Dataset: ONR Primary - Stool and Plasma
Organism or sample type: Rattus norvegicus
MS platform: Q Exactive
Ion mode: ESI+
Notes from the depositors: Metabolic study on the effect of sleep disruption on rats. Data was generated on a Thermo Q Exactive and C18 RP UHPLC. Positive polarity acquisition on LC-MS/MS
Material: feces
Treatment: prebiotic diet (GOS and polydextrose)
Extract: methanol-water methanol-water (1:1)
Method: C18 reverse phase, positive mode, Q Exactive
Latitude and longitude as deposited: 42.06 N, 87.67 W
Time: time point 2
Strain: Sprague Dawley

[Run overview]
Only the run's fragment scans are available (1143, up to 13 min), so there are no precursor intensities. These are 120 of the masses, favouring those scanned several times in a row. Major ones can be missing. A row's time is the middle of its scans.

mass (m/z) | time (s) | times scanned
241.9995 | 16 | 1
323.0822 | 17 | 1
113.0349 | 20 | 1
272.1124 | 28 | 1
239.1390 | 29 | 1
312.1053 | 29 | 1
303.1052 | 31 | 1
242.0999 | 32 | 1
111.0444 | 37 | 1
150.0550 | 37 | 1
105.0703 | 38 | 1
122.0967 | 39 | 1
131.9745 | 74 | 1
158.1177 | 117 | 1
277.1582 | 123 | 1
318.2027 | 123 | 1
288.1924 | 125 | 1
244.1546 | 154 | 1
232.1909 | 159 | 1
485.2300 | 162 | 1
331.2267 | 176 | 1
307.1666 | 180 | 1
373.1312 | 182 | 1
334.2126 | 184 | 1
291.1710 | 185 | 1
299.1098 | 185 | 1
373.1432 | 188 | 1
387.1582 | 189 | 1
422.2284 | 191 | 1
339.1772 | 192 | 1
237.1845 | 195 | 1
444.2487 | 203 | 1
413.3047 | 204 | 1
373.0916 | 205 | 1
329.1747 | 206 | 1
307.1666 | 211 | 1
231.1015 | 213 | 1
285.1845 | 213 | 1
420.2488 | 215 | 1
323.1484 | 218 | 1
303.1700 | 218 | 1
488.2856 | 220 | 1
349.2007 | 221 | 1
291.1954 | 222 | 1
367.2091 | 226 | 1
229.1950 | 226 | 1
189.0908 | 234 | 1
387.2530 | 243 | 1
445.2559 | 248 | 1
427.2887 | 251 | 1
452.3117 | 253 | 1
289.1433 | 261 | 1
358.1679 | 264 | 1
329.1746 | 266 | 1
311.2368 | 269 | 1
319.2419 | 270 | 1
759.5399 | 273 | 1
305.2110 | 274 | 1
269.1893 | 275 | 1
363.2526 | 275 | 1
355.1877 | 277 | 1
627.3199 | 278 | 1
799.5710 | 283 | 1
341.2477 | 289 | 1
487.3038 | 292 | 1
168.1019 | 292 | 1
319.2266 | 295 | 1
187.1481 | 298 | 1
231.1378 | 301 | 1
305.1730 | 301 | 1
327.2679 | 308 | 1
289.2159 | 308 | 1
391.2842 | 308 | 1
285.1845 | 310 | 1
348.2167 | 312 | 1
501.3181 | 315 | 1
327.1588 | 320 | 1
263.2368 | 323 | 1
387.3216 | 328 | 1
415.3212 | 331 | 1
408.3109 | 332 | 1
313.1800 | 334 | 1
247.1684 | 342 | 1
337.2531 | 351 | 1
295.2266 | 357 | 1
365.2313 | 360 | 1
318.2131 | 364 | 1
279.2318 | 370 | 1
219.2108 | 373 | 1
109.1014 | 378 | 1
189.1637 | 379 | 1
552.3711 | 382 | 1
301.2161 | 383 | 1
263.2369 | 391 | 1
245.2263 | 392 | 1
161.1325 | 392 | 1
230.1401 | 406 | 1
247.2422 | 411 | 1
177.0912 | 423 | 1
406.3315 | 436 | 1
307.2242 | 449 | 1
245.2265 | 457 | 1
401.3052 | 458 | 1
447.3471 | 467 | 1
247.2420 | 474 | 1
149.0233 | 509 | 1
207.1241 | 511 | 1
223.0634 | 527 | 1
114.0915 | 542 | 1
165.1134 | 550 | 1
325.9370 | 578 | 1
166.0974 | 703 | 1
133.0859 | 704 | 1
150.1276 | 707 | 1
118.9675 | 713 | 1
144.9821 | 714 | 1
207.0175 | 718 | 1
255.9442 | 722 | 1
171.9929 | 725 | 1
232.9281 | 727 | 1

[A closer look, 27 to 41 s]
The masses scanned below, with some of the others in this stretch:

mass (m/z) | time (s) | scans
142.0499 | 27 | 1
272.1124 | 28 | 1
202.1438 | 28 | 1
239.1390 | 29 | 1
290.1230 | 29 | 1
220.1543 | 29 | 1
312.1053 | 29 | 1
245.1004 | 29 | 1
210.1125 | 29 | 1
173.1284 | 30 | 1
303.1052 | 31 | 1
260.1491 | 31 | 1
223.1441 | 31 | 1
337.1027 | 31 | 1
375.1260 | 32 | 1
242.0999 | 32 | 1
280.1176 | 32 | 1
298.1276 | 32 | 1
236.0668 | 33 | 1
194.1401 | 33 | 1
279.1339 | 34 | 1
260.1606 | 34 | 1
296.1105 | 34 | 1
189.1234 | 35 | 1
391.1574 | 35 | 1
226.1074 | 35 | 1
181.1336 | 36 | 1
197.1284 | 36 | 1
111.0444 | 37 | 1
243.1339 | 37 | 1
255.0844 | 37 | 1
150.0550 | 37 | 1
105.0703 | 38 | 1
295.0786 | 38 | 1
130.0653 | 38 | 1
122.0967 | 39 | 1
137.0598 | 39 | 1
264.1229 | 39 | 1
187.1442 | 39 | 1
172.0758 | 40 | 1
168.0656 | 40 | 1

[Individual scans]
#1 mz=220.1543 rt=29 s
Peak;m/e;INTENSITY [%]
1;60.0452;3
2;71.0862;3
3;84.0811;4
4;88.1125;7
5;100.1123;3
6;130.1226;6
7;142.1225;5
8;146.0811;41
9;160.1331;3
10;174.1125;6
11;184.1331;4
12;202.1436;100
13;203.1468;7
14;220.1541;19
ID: C10H22NO4+; most likely C10H21NO4 as [M+H]+. No structure assigned. (p = 0.97).
Fragment ions:
- 84.0811 C5H10N+
- 88.1125 C5H14N+
- 130.1226 C7H16NO+ (C3H6O3 lost)
- 142.1225 C8H16NO+ (C2H6O3 lost)
- 146.0811 C6H12NO3+ (C4H10O lost)
- 174.1125 C8H16NO3+ (C2H6O lost)
- 202.1436 C10H20NO3+ (H2O lost)
- 220.1541 C10H22NO4+ precursor

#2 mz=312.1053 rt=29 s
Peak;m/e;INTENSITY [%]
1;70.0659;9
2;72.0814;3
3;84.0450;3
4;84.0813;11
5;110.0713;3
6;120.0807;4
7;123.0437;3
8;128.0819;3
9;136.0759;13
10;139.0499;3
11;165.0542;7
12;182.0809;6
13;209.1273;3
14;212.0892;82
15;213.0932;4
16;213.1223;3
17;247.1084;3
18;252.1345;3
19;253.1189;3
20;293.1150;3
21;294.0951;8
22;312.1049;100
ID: C12H19NNaO7+; most likely C12H19NO7 as [M+Na]+. No structure assigned. (p = 0.92). Class: Carboxylic acids and derivatives.
Fragment ions:
- 70.0659 C4H8N+
- 84.0450 C4H6NO+
- 84.0813 C5H10N+
- 120.0807 C8H10N+
- 136.0759 C8H10NO+
- 165.0542 C9H9O3+
- 182.0809 C9H12NO3+
- 212.0892 C8H15NNaO4+
- 294.0951 C12H17NNaO6+ (H2O lost)
- 312.1049 C12H19NNaO7+ precursor
Possible structures for C12H19NO7 [M+Na]+ (probability):
- O=C(O)CCCCCC(NC(=O)CCC(=O)O)C(=O)O (in silico): 15%
- not listed: 85%

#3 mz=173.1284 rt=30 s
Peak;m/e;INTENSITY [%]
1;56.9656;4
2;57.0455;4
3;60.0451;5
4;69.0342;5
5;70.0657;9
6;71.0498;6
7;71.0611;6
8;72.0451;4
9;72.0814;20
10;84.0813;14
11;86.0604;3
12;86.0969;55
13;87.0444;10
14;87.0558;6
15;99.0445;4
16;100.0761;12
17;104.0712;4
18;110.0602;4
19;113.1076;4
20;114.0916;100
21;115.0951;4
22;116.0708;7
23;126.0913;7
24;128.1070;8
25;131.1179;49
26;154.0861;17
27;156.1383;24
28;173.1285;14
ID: C8H17N2O2+; most likely C8H16N2O2 as [M+H]+. No structure assigned. (p = 0.95). Class: Carboxylic acids and derivatives.
Fragment ions:
- 60.0451 C2H6NO+
- 69.0342 C4H5O+
- 70.0657 C4H8N+
- 71.0498 C4H7O+
- 71.0611 C3H7N2+
- 72.0814 C4H10N+
- 84.0813 C5H10N+ (C3H7NO2 lost)
- 86.0969 C5H12N+ (C3H5NO2 lost)
- 87.0444 C4H7O2+ (C4H10N2 lost)
- 87.0558 C3H7N2O+ (C5H10O lost)
- 99.0445 C5H7O2+ (C3H10N2 lost)
- 100.0761 C5H10NO+ (C3H7NO lost)
- 113.1076 C6H13N2+ (C2H4O2 lost)
- 114.0916 C6H12NO+ (C2H5NO lost)
- 116.0708 C5H10NO2+ (C3H7N lost)
- 126.0913 C7H12NO+ (CH5NO lost)
- 128.1070 C7H14NO+ (CH3NO lost)
- 131.1179 C6H15N2O+ (C2H2O lost)
- 173.1285 C8H17N2O2+ precursor

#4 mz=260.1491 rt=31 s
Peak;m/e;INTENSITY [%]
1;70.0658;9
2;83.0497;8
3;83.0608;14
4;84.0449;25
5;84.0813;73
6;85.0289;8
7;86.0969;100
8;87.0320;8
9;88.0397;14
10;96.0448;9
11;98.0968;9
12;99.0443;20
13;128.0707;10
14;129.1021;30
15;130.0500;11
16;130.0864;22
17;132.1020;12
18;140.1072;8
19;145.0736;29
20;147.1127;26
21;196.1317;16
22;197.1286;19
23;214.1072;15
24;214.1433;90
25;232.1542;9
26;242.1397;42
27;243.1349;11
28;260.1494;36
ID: Ion formula C12H22NO5+; adduct and structure open. (p = 0.98). Class: Carboxylic acids and derivatives.
Fragment ions:
- 70.0658 C4H8N+
- 83.0497 C5H7O+
- 84.0449 C4H6NO+
- 84.0813 C5H10N+
- 85.0289 C4H5O2+
- 86.0969 C5H12N+
- 88.0397 C3H6NO2+
- 96.0448 C5H6NO+
- 98.0968 C6H12N+
- 99.0443 C5H7O2+
- 128.0707 C6H10NO2+
- 130.0500 C5H8NO3+
- 130.0864 C6H12NO2+
- 132.1020 C6H14NO2+
- 140.1072 C8H14NO+
- 214.1072 C10H16NO4+ (C2H6O lost)
- 214.1433 C11H20NO3+ (CH2O2 lost)
- 232.1542 C11H22NO4+ (CO lost)
- 242.1397 C12H20NO4+ (H2O lost)
- 260.1494 C12H22NO5+ precursor

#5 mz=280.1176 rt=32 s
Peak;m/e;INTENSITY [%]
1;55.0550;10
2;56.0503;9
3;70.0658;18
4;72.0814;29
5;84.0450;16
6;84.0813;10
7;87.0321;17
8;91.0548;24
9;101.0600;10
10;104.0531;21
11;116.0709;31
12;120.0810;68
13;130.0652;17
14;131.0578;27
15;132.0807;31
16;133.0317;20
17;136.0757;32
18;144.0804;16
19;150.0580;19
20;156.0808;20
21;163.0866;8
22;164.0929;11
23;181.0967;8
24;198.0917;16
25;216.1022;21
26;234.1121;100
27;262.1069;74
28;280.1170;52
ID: Ion formula C14H18NO5+; adduct and structure open. (p = 0.99). Class: Carboxylic acids and derivatives.
Fragment ions:
- 55.0550 C4H7+
- 56.0503 C3H6N+
- 70.0658 C4H8N+
- 72.0814 C4H10N+
- 84.0450 C4H6NO+
- 84.0813 C5H10N+
- 91.0548 C7H7+
- 101.0600 C5H9O2+
- 116.0709 C5H10NO2+
- 120.0810 C8H10N+
- 130.0652 C9H8N+
- 132.0807 C9H10N+
- 136.0757 C8H10NO+
- 144.0804 C10H10N+
- 156.0808 C11H10N+
- 164.0929 C6H14NO4+
- 198.0917 C13H12NO+
- 216.1022 C13H14NO2+ (CH2O2 + H2O lost)
- 234.1121 C13H16NO3+ (CH2O2 lost)
- 262.1069 C14H16NO4+ (H2O lost)
- 280.1170 C14H18NO5+ precursor
Possible structures for C14H19NO6 [M+H-H2O]+ (probability):
- O=C(O)C(Cc1ccccc1)NCC(=O)C(O)C(O)CO: 27%
- O=C(O)C(Cc1ccccc1)NCC1(O)OCC(O)C1O: 11%
- not listed: 62%

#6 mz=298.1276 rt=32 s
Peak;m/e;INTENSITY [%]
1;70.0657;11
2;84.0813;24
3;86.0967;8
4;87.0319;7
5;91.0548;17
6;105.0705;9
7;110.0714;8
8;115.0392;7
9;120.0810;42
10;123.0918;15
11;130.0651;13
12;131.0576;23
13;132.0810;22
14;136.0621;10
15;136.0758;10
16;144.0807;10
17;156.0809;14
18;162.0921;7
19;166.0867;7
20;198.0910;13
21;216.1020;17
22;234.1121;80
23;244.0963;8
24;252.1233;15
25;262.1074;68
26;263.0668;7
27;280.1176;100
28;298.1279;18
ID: C14H20NO6+; most likely C14H19NO6 as [M+H]+. No structure assigned. (p = 0.94). Class: Carboxylic acids and derivatives.
Fragment ions:
- 70.0657 C4H8N+
- 84.0813 C5H10N+
- 86.0967 C5H12N+
- 91.0548 C7H7+
- 105.0705 C8H9+
- 115.0392 C5H7O3+
- 120.0810 C8H10N+
- 130.0651 C9H8N+
- 132.0810 C9H10N+
- 136.0758 C8H10NO+
- 144.0807 C10H10N+
- 156.0809 C11H10N+
- 162.0921 C10H12NO+
- 166.0867 C9H12NO2+
- 198.0910 C13H12NO+
- 216.1020 C13H14NO2+
- 234.1121 C13H16NO3+ (CH2O2 + H2O lost)
- 244.0963 C14H14NO3+ (3 H2O lost)
- 252.1233 C13H18NO4+ (CH2O2 lost)
- 262.1074 C14H16NO4+ (2 H2O lost)
- 280.1176 C14H18NO5+ (H2O lost)
- 298.1279 C14H20NO6+ precursor
Possible structures for C14H19NO6 [M+H]+ (probability):
- O=C(O)C(Cc1ccccc1)NCC1(O)OCC(O)C1O: 24%
- O=C(O)C(Cc1ccccc1)NCC(=O)C(O)C(O)CO: 19%
- not listed: 57%

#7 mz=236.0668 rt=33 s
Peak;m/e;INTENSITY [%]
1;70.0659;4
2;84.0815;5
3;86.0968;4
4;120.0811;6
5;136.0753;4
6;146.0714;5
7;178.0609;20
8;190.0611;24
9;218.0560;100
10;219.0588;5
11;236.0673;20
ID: C10H10N3O4+; most likely C10H9N3O4 as [M+H]+. No structure assigned. (p = 0.93).
Fragment ions:
- 120.0811 C8H10N+
- 146.0714 C8H8N3+ (C2H2O4 lost)
- 178.0609 C8H8N3O2+ (C2H2O2 lost)
- 190.0611 C9H8N3O2+ (CH2O2 lost)
- 218.0560 C10H8N3O3+ (H2O lost)
- 236.0673 C10H10N3O4+ precursor

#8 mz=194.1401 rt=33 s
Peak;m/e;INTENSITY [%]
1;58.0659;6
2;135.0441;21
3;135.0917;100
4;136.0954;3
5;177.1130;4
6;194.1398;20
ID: C9H16N5+; most likely C9H15N5 as [M+H]+. No structure assigned. (p = 0.92).
Fragment ions:
- 58.0659 C3H8N+
- 135.0917 C8H11N2+ (CH5N3 lost)
- 194.1398 C9H16N5+ precursor

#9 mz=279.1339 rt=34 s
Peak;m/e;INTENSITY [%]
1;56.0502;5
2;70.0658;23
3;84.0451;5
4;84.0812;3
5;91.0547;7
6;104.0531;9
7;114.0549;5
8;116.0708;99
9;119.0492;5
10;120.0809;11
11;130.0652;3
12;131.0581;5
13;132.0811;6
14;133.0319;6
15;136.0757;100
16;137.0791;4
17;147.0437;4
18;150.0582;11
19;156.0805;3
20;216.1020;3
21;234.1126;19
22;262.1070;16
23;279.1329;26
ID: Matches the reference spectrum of tyrosyl-proline. Formula C14H18N2O4, ion [M+H]+, structure NC(Cc1ccc(O)cc1)C(=O)N1CCCC1C(=O)O. Belongs to Organic acids and derivatives / Carboxylic acids and derivatives.
Fragment ions:
- 70.0658 C4H8N+ pyrrolinium (proline/pyrrolidine immonium)
- 84.0812 C5H10N+
- 91.0547 C7H7+ benzyl/tropylium
- 114.0549 C5H8NO2+ (piece *N1CCCC1C(=O)O)
- 116.0708 C5H10NO2+ (piece *N1CCCC1C(=O)O)
- 119.0492 C8H7O+
- 120.0809 C8H10N+ phenylalanine immonium
- 130.0652 C9H8N+
- 132.0811 C9H10N+
- 136.0757 C8H10NO+ tyrosine immonium
- 147.0437 C9H7O2+
- 156.0805 C11H10N+
- 216.1020 C13H14NO2+ (CH5NO2 lost)
- 234.1126 C13H16NO3+ (CH3NO lost)
- 262.1070 C14H16NO4+ (NH3 lost)
- 279.1329 C14H19N2O4+ precursor

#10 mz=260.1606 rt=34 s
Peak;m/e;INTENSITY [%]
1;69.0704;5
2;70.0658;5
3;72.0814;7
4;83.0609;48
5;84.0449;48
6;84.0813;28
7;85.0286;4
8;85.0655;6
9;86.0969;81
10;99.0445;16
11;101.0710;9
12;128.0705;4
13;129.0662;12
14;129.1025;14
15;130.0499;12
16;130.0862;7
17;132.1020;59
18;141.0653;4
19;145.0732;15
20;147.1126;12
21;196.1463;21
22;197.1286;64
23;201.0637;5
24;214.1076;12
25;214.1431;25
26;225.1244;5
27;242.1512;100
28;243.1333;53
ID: C11H22N3O4+; most likely C11H21N3O4 as [M+H]+. No structure assigned. (p = 0.95). Class: Carboxylic acids and derivatives.
Fragment ions:
- 69.0704 C5H9+
- 70.0658 C4H8N+
- 72.0814 C4H10N+
- 83.0609 C4H7N2+
- 84.0449 C4H6NO+
- 84.0813 C5H10N+
- 85.0286 C4H5O2+
- 85.0655 C5H9O+
- 86.0969 C5H12N+
- 99.0445 C5H7O2+
- 101.0710 C4H9N2O+
- 128.0705 C6H10NO2+
- 129.0662 C5H9N2O2+
- 129.1025 C6H13N2O+
- 130.0499 C5H8NO3+
- 130.0862 C6H12NO2+
- 132.1020 C6H14NO2+
- 141.0653 C6H9N2O2+
- 147.1126 C6H15N2O2+
- 197.1286 C10H17N2O2+ (CH5NO2 lost)
- 214.1076 C10H16NO4+ (CH6N2 lost)
- 225.1244 C11H17N2O3+ (H2O + NH3 lost)
- 242.1512 C11H20N3O3+ (H2O lost)
- 243.1333 C11H19N2O4+ (NH3 lost)
Possible structures for C11H21N3O4 [M+H]+ (probability):
- Gln-Ile, CCC(C)C(NC(=O)C(N)CCC(N)=O)C(=O)O: 10%
- Gln-Leu, CC(C)CC(NC(=O)C(N)CCC(N)=O)C(=O)O: 6%
- not listed: 84%

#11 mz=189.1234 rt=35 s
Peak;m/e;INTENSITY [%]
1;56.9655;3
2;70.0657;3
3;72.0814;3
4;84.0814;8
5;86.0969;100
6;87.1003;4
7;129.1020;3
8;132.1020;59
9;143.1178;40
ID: C8H17N2O3+; most likely C8H16N2O3 as [M+H]+. No structure assigned. (p = 0.96). Class: Carboxylic acids and derivatives.
Fragment ions:
- 84.0814 C5H10N+
- 86.0969 C5H12N+
- 132.1020 C6H14NO2+ (C2H3NO lost)
- 143.1178 C7H15N2O+ (CH2O2 lost)
Possible structures for C8H16N2O3 [M+H]+ (probability):
- Gly-Ile, CCC(C)C(NC(=O)CN)C(=O)O: 15%
- Gly-Leu, CC(C)CC(NC(=O)CN)C(=O)O: 12%
- not listed: 73%

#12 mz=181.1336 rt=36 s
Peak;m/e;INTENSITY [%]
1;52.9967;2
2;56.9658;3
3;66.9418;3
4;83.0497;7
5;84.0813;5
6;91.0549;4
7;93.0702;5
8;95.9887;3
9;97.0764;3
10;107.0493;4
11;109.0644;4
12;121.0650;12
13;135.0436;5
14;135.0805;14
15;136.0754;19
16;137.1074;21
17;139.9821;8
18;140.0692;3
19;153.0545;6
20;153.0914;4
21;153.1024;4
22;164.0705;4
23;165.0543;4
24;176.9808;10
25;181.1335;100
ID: Ion formula C10H17N2O+; adduct and structure open. (p = 0.98).
Fragment ions:
- 83.0497 C5H7O+ (C5H10N2 lost)
- 84.0813 C5H10N+ (C5H7NO lost)
- 91.0549 C7H7+ (C3H10N2O lost)
- 93.0702 C7H9+ (C3H8N2O lost)
- 97.0764 C5H9N2+ (C5H8O lost)
- 107.0493 C7H7O+ (C3H10N2 lost)
- 109.0644 C7H9O+ (C3H8N2 lost)
- 121.0650 C8H9O+ (C2H8N2 lost)
- 135.0805 C9H11O+ (CH6N2 lost)
- 136.0754 C8H10NO+ (C2H7N lost)
- 137.1074 C8H13N2+ (C2H4O lost)
- 153.1024 C8H13N2O+ (C2H4 lost)
- 181.1335 C10H17N2O+ precursor

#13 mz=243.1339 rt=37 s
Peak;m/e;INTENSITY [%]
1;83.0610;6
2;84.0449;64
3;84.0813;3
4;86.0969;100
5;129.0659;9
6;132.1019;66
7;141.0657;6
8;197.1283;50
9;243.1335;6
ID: Comes out with scan 10, and together they fit one molecule, C11H21N3O4, as [M+H]+ there and [M+H-NH3]+ here. That would make the ion C11H19N2O4+.
Fragment ions:
- 83.0610 C4H7N2+
- 84.0449 C4H6NO+
- 86.0969 C5H12N+
- 129.0659 C5H9N2O2+
- 132.1019 C6H14NO2+
- 141.0657 C6H9N2O2+
- 197.1283 C10H17N2O2+ (CH2O2 lost)
- 243.1335 C11H19N2O4+ precursor

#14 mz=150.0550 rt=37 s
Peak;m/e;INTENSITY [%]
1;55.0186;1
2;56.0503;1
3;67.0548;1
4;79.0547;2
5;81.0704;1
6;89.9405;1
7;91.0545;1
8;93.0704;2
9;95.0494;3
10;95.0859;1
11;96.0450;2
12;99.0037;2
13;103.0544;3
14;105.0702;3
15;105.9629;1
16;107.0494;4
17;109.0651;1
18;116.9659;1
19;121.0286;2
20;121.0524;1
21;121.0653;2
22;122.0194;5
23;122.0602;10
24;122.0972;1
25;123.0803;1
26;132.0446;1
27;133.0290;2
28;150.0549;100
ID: Ion formula C8H8NO2+; adduct and structure open. (p = 0.99).
Fragment ions:
- 55.0186 C3H3O+ (C5H5NO lost)
- 67.0548 C5H7+ (C3HNO2 lost)
- 79.0547 C6H7+ (C2HNO2 lost)
- 91.0545 C7H7+ (CHNO2 lost)
- 95.0494 C6H7O+ (C2HNO lost)
- 96.0450 C5H6NO+ (C3H2O lost)
- 107.0494 C7H7O+ (HNCO lost)
- 121.0286 C7H5O2+ (CH3N lost)
- 122.0602 C7H8NO+ (CO lost)
- 132.0446 C8H6NO+ (H2O lost)
- 133.0290 C8H5O2+ (NH3 lost)
- 150.0549 C8H8NO2+ precursor

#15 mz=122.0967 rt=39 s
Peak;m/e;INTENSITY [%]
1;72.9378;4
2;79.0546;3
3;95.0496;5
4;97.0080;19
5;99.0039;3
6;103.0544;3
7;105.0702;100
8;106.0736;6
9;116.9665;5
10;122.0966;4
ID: Ion formula C8H12N+; adduct and structure open. (p = 1.00). Class: Benzene and substituted derivatives.
Fragment ions:
- 105.0702 C8H9+ (NH3 lost)
- 122.0966 C8H12N+ precursor

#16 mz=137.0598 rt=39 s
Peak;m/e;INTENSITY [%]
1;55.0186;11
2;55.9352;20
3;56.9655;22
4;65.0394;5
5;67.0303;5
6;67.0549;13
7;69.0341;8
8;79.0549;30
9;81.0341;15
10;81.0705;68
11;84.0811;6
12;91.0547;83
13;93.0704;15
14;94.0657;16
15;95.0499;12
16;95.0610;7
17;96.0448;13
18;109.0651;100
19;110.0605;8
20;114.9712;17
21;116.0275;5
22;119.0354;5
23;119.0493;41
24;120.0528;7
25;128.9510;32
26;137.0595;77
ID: Ion formula C8H9O2+; adduct and structure open. (p = 1.00).
Fragment ions:
- 55.0186 C3H3O+ (C5H6O lost)
- 65.0394 C5H5+ (C3H4O2 lost)
- 67.0549 C5H7+ (C3H2O2 lost)
- 69.0341 C4H5O+ (C4H4O lost)
- 79.0549 C6H7+ (C2H2O2 lost)
- 81.0341 C5H5O+ (C3H4O lost)
- 81.0705 C6H9+ (C2O2 lost)
- 91.0547 C7H7+ (CH2O2 lost)
- 93.0704 C7H9+ (CO2 lost)
- 95.0499 C6H7O+ (C2H2O lost)
- 109.0651 C7H9O+ (CO lost)
- 119.0493 C8H7O+ (H2O lost)
- 137.0595 C8H9O2+ precursor

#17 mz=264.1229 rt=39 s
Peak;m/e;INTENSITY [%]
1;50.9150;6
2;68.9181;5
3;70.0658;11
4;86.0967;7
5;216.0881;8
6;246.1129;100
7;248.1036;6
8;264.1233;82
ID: Ion formula C14H18NO4+; adduct and structure open. (p = 0.92).
Fragment ions:
- 70.0658 C4H8N+
- 86.0967 C5H12N+
- 246.1129 C14H16NO3+ (H2O lost)
- 264.1233 C14H18NO4+ precursor

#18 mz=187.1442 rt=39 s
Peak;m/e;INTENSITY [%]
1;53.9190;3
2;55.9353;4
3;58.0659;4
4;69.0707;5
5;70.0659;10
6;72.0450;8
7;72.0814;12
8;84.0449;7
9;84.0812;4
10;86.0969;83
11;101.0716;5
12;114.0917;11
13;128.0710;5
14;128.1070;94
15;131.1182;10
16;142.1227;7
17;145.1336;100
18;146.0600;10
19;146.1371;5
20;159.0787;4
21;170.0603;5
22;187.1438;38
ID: N-(5-acetamidopentyl)acetamide, C9H18N2O2, [M+H]+, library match (level 2). SMILES CC(=O)NCCCCCNC(C)=O. Class: Carboxylic acids and derivatives.
Fragment ions:
- 69.0707 C5H9+
- 72.0450 C3H6NO+
- 72.0814 C4H10N+
- 86.0969 C5H12N+
- 114.0917 C6H12NO+ (piece *CCCCNC(C)=O)
- 128.1070 C7H14NO+ (piece *CCCCCNC(C)=O)
- 131.1182 C6H15N2O+ (C3H4O lost)
- 145.1336 C7H17N2O+ (C2H2O lost)
- 187.1438 C9H19N2O2+ precursor

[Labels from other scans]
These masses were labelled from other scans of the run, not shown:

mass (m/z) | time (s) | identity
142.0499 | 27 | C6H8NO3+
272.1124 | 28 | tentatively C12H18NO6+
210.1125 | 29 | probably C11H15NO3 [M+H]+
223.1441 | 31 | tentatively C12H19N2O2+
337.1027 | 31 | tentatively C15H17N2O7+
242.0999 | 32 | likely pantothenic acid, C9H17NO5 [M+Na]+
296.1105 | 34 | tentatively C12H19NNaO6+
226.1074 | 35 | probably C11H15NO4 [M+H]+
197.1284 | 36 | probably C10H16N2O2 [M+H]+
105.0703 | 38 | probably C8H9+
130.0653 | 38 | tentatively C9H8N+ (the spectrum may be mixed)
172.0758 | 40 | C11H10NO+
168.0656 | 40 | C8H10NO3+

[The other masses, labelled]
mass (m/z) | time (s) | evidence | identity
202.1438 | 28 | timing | probably [M+H-H2O]+ of the molecule that gives 220.1543 (C10H21NO4)
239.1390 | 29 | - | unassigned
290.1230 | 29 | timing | probably [M+H]+ of the molecule that gives 312.1053 (C12H19NO7)
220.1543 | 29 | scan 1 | probably C10H21NO4 [M+H]+
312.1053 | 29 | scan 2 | probably C12H19NO7 [M+Na]+
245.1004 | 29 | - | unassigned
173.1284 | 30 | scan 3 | probably C8H16N2O2 [M+H]+
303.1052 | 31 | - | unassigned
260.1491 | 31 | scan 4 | C12H22NO5+
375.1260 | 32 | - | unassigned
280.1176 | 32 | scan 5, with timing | probably [M+H-H2O]+ of the molecule that gives 298.1276 (C14H19NO6)
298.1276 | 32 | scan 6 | probably C14H19NO6 [M+H]+
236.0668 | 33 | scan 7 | probably C10H9N3O4 [M+H]+
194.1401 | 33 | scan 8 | probably C9H15N5 [M+H]+
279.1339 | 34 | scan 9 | putatively tyrosyl-proline, C14H18N2O4 [M+H]+
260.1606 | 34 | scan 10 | probably C11H21N3O4 [M+H]+
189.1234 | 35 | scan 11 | probably C8H16N2O3 [M+H]+
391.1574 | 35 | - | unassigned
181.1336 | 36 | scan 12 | C10H17N2O+
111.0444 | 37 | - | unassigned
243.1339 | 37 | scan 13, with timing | probably [M+H-NH3]+ of the molecule that gives 260.1606 (C11H21N3O4)
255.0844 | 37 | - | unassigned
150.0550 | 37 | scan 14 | C8H8NO2+
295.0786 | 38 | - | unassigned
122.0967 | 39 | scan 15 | C8H12N+
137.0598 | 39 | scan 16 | C8H9O2+
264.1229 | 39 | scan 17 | C14H18NO4+
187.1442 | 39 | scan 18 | putatively N-(5-acetamidopentyl)acetamide, C9H18N2O2 [M+H]+

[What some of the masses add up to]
- At 29 s, 2 masses probably come from one molecule, C10H21NO4: 220.1543 [M+H]+ and 202.1438 [M+H-H2O]+.
- At 29 s, 2 masses probably come from one molecule, C12H19NO7: 312.1053 [M+Na]+ and 290.1230 [M+H]+.
- At 32 s, 2 masses probably come from one molecule, C14H19NO6: 298.1276 [M+H]+ and 280.1176 [M+H-H2O]+.
- At 34 s, 2 masses probably come from one molecule, C11H21N3O4: 260.1606 [M+H]+ and 243.1339 [M+H-NH3]+.